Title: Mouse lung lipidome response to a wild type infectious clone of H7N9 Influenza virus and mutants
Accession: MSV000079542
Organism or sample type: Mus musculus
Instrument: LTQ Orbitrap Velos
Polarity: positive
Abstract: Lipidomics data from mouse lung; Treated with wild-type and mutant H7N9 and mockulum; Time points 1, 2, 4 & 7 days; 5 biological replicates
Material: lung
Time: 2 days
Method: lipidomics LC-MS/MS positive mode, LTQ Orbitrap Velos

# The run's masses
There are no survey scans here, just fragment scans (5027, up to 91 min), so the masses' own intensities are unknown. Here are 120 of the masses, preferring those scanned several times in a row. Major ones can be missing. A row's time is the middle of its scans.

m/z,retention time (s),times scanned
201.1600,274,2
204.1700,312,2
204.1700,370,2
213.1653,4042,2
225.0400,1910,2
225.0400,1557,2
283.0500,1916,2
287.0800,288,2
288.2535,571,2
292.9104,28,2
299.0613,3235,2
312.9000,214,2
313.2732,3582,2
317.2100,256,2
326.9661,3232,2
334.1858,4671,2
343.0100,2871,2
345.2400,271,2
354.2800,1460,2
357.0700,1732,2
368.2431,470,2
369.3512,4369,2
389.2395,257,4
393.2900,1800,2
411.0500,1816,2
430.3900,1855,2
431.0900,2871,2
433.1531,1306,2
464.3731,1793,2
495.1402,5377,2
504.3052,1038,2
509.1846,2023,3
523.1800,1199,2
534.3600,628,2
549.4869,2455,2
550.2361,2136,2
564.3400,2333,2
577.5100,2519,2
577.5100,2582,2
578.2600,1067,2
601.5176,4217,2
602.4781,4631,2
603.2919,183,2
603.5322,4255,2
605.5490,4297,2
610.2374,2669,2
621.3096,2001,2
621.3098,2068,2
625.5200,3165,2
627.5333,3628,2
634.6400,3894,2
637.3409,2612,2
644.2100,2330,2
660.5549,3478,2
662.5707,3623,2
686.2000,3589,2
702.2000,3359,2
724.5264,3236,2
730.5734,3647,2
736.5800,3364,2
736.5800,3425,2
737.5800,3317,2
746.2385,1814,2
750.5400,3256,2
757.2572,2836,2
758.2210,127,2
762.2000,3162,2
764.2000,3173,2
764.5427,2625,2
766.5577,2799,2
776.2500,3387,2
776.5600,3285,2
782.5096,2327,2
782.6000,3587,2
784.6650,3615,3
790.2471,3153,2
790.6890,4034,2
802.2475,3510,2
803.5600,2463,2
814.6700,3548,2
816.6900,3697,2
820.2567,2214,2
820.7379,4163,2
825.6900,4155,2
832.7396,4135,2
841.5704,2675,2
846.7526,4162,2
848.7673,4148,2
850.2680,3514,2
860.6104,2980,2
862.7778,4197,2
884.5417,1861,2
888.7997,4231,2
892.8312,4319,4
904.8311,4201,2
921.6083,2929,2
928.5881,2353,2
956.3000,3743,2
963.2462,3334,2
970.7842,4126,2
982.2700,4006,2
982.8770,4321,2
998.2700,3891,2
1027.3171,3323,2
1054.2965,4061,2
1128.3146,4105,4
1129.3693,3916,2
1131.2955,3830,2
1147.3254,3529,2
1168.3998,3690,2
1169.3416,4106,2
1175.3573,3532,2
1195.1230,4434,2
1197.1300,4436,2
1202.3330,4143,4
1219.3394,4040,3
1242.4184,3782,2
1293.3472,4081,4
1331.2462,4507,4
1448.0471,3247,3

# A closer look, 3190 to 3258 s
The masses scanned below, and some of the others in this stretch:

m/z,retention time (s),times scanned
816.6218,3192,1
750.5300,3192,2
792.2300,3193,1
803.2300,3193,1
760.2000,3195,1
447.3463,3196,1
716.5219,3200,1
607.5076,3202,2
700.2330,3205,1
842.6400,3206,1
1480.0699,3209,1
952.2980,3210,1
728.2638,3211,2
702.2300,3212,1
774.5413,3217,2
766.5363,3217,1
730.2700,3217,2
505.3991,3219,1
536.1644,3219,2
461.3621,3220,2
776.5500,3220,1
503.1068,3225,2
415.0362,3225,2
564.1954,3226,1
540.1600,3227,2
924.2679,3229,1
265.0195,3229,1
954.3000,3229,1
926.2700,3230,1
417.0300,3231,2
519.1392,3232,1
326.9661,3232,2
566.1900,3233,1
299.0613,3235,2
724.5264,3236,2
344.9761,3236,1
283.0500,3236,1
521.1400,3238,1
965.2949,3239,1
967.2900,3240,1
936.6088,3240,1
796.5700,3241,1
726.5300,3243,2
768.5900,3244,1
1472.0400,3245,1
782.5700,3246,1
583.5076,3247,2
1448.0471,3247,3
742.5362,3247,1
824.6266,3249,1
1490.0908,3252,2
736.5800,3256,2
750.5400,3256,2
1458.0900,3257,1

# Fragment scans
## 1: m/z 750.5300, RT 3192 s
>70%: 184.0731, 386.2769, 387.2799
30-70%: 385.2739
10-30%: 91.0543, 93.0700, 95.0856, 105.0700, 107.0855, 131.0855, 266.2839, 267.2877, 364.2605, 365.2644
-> By mass alone: 131.0855 C10H11+, 107.0855 C8H11+, 105.0700 C8H9+, 95.0856 C7H11+, 93.0700 C7H9+, 91.0543 C7H7+. Formula: undetermined. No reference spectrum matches.

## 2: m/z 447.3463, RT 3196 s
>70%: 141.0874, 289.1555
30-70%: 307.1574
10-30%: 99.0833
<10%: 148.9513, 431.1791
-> Best ion formula, uncertain: C28H47O4+. Much of the strong signal is not assigned to this ion.

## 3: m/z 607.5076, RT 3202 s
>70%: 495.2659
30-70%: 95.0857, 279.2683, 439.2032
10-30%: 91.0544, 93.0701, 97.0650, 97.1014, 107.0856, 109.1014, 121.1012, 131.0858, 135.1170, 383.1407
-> By mass alone: 135.1170 C10H15+, 131.0858 C10H11+, 121.1012 C9H13+, 109.1014 C8H13+, 107.0856 C8H11+, 97.1014 C7H13+, 97.0650 C6H9O+, 95.0857 C7H11+, 93.0701 C7H9+, 91.0544 C7H7+. Formula: undetermined. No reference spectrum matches.

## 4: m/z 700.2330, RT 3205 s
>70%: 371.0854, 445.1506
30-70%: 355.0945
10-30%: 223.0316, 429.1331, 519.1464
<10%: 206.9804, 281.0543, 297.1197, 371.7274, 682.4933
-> Ranked ion formulas (unconfirmed): C33H38N3O14+ 0.12. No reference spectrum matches.

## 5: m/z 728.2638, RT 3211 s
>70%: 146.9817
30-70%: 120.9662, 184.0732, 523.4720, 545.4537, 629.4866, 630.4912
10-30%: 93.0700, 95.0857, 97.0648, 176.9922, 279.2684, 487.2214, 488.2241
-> By mass alone: 97.0648 C6H9O+, 95.0857 C7H11+, 93.0700 C7H9+. Formula: undetermined. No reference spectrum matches.

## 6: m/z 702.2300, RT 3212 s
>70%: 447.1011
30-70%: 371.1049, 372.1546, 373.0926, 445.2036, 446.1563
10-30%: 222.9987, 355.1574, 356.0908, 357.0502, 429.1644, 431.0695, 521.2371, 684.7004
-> Formula: undetermined. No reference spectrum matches.

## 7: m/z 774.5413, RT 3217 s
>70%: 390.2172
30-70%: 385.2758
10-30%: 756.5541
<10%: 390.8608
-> Ion formula C45H77NO7P+; adduct and structure open. Likely class: Glycerophospholipids. A better scan would help confirm this.

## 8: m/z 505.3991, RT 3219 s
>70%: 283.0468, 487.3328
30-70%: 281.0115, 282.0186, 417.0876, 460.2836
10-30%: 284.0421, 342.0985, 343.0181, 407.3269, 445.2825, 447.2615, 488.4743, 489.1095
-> Reads as siloxane background ion. A better scan would help confirm this.

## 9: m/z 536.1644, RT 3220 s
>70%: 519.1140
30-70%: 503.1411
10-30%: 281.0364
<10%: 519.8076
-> Reads as siloxane background ion. A better scan would help confirm this.

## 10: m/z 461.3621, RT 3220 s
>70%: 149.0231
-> Best ion formula, uncertain: C29H49O4+.
Ranked candidates for C29H48O4 [M+H]+: 1-O-decyl 2-O-undecyl benzene-1,2-dicarboxylate, CCCCCCCCCCCOC(=O)c1ccccc1C(=O)OCCCCCCCCCC (16%); 1-O-decyl 2-O-(9-methyldecyl) benzene-1,2-dicarboxylate, CCCCCCCCCCOC(=O)c1ccccc1C(=O)OCCCCCCCCC(C)C (7%); 1-O-hexadecyl 2-O-(3-methylbutyl) benzene-1,2-dicarboxylate, CCCCCCCCCCCCCCCCOC(=O)c1ccccc1C(=O)OCCC(C)C (5%); 2-O-(8-methylnonyl) 1-O-undecyl benzene-1,2-dicarboxylate, CCCCCCCCCCCOC(=O)c1ccccc1C(=O)OCCCCCCCC(C)C (4%); 2-O-hexan-3-yl 1-O-pentadecyl benzene-1,2-dicarboxylate, CCCCCCCCCCCCCCCOC(=O)c1ccccc1C(=O)OC(CC)CCC (4%); not listed (64%)
Assigned peaks: 149.0231: C8H5O3+

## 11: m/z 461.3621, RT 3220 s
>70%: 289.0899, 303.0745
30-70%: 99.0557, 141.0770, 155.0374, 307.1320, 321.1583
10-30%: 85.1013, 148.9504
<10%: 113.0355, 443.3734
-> Best ion formula, uncertain: C29H49O4+. A better scan would help confirm this. Much of the strong signal is not assigned to this ion.

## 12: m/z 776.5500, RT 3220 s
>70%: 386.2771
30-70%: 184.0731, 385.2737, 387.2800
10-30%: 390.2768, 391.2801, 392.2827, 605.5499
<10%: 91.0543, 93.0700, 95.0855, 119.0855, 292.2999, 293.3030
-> Best ion formula, uncertain: C45H77NO7P+. The selected precursor is its M+2 isotope peak.

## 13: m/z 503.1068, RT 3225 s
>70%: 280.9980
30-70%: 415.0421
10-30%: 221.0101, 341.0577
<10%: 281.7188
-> Reads as siloxane background ion. A better scan would help confirm this.

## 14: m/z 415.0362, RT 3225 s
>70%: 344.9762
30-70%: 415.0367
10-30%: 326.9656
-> Reads as inorganic or metal-containing ion.

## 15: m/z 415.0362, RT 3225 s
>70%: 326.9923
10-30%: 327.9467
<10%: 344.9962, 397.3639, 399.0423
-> Reads as inorganic or metal-containing ion. A better scan would help confirm this.

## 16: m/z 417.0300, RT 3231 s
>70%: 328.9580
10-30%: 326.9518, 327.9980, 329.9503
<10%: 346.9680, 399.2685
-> Ranked ion formulas (unconfirmed): C12H15N2NaO11P+ 0.30. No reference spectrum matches.

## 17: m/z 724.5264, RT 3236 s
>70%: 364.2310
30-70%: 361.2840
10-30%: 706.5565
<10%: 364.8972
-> Best ion formula, uncertain: C41H75NO7P+. Likely class: Glycerophospholipids.

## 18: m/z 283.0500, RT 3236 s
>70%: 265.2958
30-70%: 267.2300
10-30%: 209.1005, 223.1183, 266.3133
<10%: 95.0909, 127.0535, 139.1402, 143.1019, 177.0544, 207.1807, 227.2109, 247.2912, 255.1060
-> By mass alone: 127.0535 C10H7+. Formula: undetermined. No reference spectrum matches.

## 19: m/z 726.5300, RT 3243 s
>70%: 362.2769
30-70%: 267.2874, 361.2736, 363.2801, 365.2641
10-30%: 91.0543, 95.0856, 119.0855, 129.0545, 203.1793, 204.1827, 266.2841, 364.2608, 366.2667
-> By mass alone: 129.0545 C6H9O3+, 119.0855 C9H11+, 95.0856 C7H11+, 91.0543 C7H7+. Formula: undetermined. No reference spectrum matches.

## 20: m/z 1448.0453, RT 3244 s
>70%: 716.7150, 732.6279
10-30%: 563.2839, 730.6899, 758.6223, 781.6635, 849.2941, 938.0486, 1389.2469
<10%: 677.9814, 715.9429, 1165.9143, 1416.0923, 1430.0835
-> Best ion formula, uncertain: C82H149N2O14P2+. This ion alone may not settle the call. Much of the strong signal is not assigned to this ion.

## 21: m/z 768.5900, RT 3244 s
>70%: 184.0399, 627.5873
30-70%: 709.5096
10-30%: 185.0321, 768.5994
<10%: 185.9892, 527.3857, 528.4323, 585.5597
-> Best ion formula, uncertain: C44H83NO7P+. A better scan would help confirm this.
Assigned peaks: 184.0399: C11H6NO2+; 527.3857: C30H56O5P+; 585.5597: C40H73O2+; 768.5994: C44H83NO7P+ precursor

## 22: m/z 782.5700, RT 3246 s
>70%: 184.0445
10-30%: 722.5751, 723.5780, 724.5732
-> Ion formula C44H81NO8P+; adduct and structure open.

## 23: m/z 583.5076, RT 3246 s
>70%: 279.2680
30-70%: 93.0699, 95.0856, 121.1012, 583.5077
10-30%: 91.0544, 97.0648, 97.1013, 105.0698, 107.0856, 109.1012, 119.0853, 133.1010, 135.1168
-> Best ion formula, uncertain: C39H67O3+.
Assigned peaks: 91.0544: C7H7+; 93.0699: C7H9+; 95.0856: C7H11+; 97.0648: C6H9O+; 97.1013: C7H13+; 105.0698: C8H9+; 107.0856: C8H11+; 109.1012: C8H13+; 119.0853: C9H11+; 121.1012: C9H13+; 133.1010: C10H13+; 135.1168: C10H15+; 279.2680: C19H35O+; 583.5077: C39H67O3+ precursor

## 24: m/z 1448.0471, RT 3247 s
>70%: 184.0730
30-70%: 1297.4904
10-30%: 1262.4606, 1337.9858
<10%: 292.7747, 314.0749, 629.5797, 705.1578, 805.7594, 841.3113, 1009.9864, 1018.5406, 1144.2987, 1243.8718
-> Probably PE O-36:5, C41H74NO7P, as [2M+H]+. This ion alone may not settle the call.
Assigned peaks: 184.0730: C5H15NO4P+

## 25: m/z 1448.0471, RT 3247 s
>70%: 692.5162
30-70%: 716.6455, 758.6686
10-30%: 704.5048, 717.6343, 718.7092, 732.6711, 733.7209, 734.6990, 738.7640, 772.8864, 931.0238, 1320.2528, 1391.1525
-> Best ion formula, uncertain: C82H149N2O14P2+. This ion alone may not settle the call. Much of the strong signal is not assigned to this ion.

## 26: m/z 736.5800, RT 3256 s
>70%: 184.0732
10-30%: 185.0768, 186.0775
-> A weak lead: PC O-32:0;O, C40H82NO8P, [M+H]+.
Assigned peaks: 184.0732: C5H15NO4P+

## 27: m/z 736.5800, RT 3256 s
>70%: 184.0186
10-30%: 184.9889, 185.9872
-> Best ion formula, uncertain: C40H83NO8P+. A better scan would help confirm this. Much of the strong signal is not assigned to this ion.

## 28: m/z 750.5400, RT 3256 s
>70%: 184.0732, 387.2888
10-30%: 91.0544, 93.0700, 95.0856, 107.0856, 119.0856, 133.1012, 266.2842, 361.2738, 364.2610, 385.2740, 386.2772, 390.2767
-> Ion formula C43H77NO7P+; adduct and structure open. Likely class: Glycerophospholipids.
Assigned peaks: 91.0544: C7H7+; 93.0700: C7H9+; 95.0856: C7H11+; 107.0856: C8H11+; 119.0856: C9H11+; 133.1012: C10H13+; 184.0732: C5H15NO4P+; 266.2842: C18H36N+; 361.2738: C23H37O3+; 364.2610: C18H39NO4P+; 385.2740: C25H37O3+; 387.2888: C25H39O3+; 390.2767: C20H41NO4P+

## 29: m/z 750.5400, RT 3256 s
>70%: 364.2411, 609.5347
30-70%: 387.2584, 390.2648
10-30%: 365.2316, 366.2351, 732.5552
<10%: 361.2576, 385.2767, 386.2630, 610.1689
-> Ion formula C43H77NO7P+; adduct and structure open. Likely class: Glycerophospholipids. A better scan would help confirm this.
Assigned peaks: 390.2648: C23H36NO4+; 609.5347: C38H74O3P+

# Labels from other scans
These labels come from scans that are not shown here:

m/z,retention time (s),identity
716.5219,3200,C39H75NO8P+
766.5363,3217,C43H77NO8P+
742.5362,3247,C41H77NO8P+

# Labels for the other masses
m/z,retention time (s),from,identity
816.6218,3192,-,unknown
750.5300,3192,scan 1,unknown
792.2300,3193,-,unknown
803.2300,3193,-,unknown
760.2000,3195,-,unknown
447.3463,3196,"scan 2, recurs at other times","tentatively C28H47O4+ (the spectrum may be mixed) (perhaps background, or a peak's tail)"
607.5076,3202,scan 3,unknown
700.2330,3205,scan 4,unknown
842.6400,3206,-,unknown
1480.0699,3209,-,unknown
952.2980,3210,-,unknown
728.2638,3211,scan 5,unknown
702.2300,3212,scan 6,unknown
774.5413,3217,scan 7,probably C45H77NO7P+
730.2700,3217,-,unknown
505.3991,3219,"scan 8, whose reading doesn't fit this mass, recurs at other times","unknown (perhaps background, or a peak's tail)"
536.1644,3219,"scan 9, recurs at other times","probably a siloxane background ion (perhaps background, or a peak's tail)"
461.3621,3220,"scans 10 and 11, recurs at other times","tentatively C29H49O4+ (perhaps background, or a peak's tail)"
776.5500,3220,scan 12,perhaps an isotope peak of C45H77NO7P+
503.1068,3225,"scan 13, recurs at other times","probably a siloxane background ion (perhaps background, or a peak's tail)"
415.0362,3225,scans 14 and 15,probably an inorganic or metal-containing ion
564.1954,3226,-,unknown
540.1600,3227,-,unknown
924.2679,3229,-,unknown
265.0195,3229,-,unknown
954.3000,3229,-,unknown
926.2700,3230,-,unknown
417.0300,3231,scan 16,unknown
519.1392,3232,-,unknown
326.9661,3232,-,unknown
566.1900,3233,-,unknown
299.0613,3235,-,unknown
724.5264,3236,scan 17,tentatively C41H75NO7P+
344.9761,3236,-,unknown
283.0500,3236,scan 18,unknown
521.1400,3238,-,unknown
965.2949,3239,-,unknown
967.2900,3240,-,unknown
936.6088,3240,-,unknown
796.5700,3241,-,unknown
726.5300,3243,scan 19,unknown
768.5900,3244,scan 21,tentatively C44H83NO7P+
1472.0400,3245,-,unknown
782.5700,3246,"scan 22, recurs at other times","probably C44H81NO8P+ (perhaps background, or a peak's tail)"
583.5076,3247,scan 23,tentatively C39H67O3+
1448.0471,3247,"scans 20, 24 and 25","likely PE O-36:5, C41H74NO7P [2M+H]+"
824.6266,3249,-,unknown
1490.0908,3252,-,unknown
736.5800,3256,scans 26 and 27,"tentatively PC O-32:0;O, C40H82NO8P [M+H]+"
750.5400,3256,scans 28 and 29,C43H77NO7P+
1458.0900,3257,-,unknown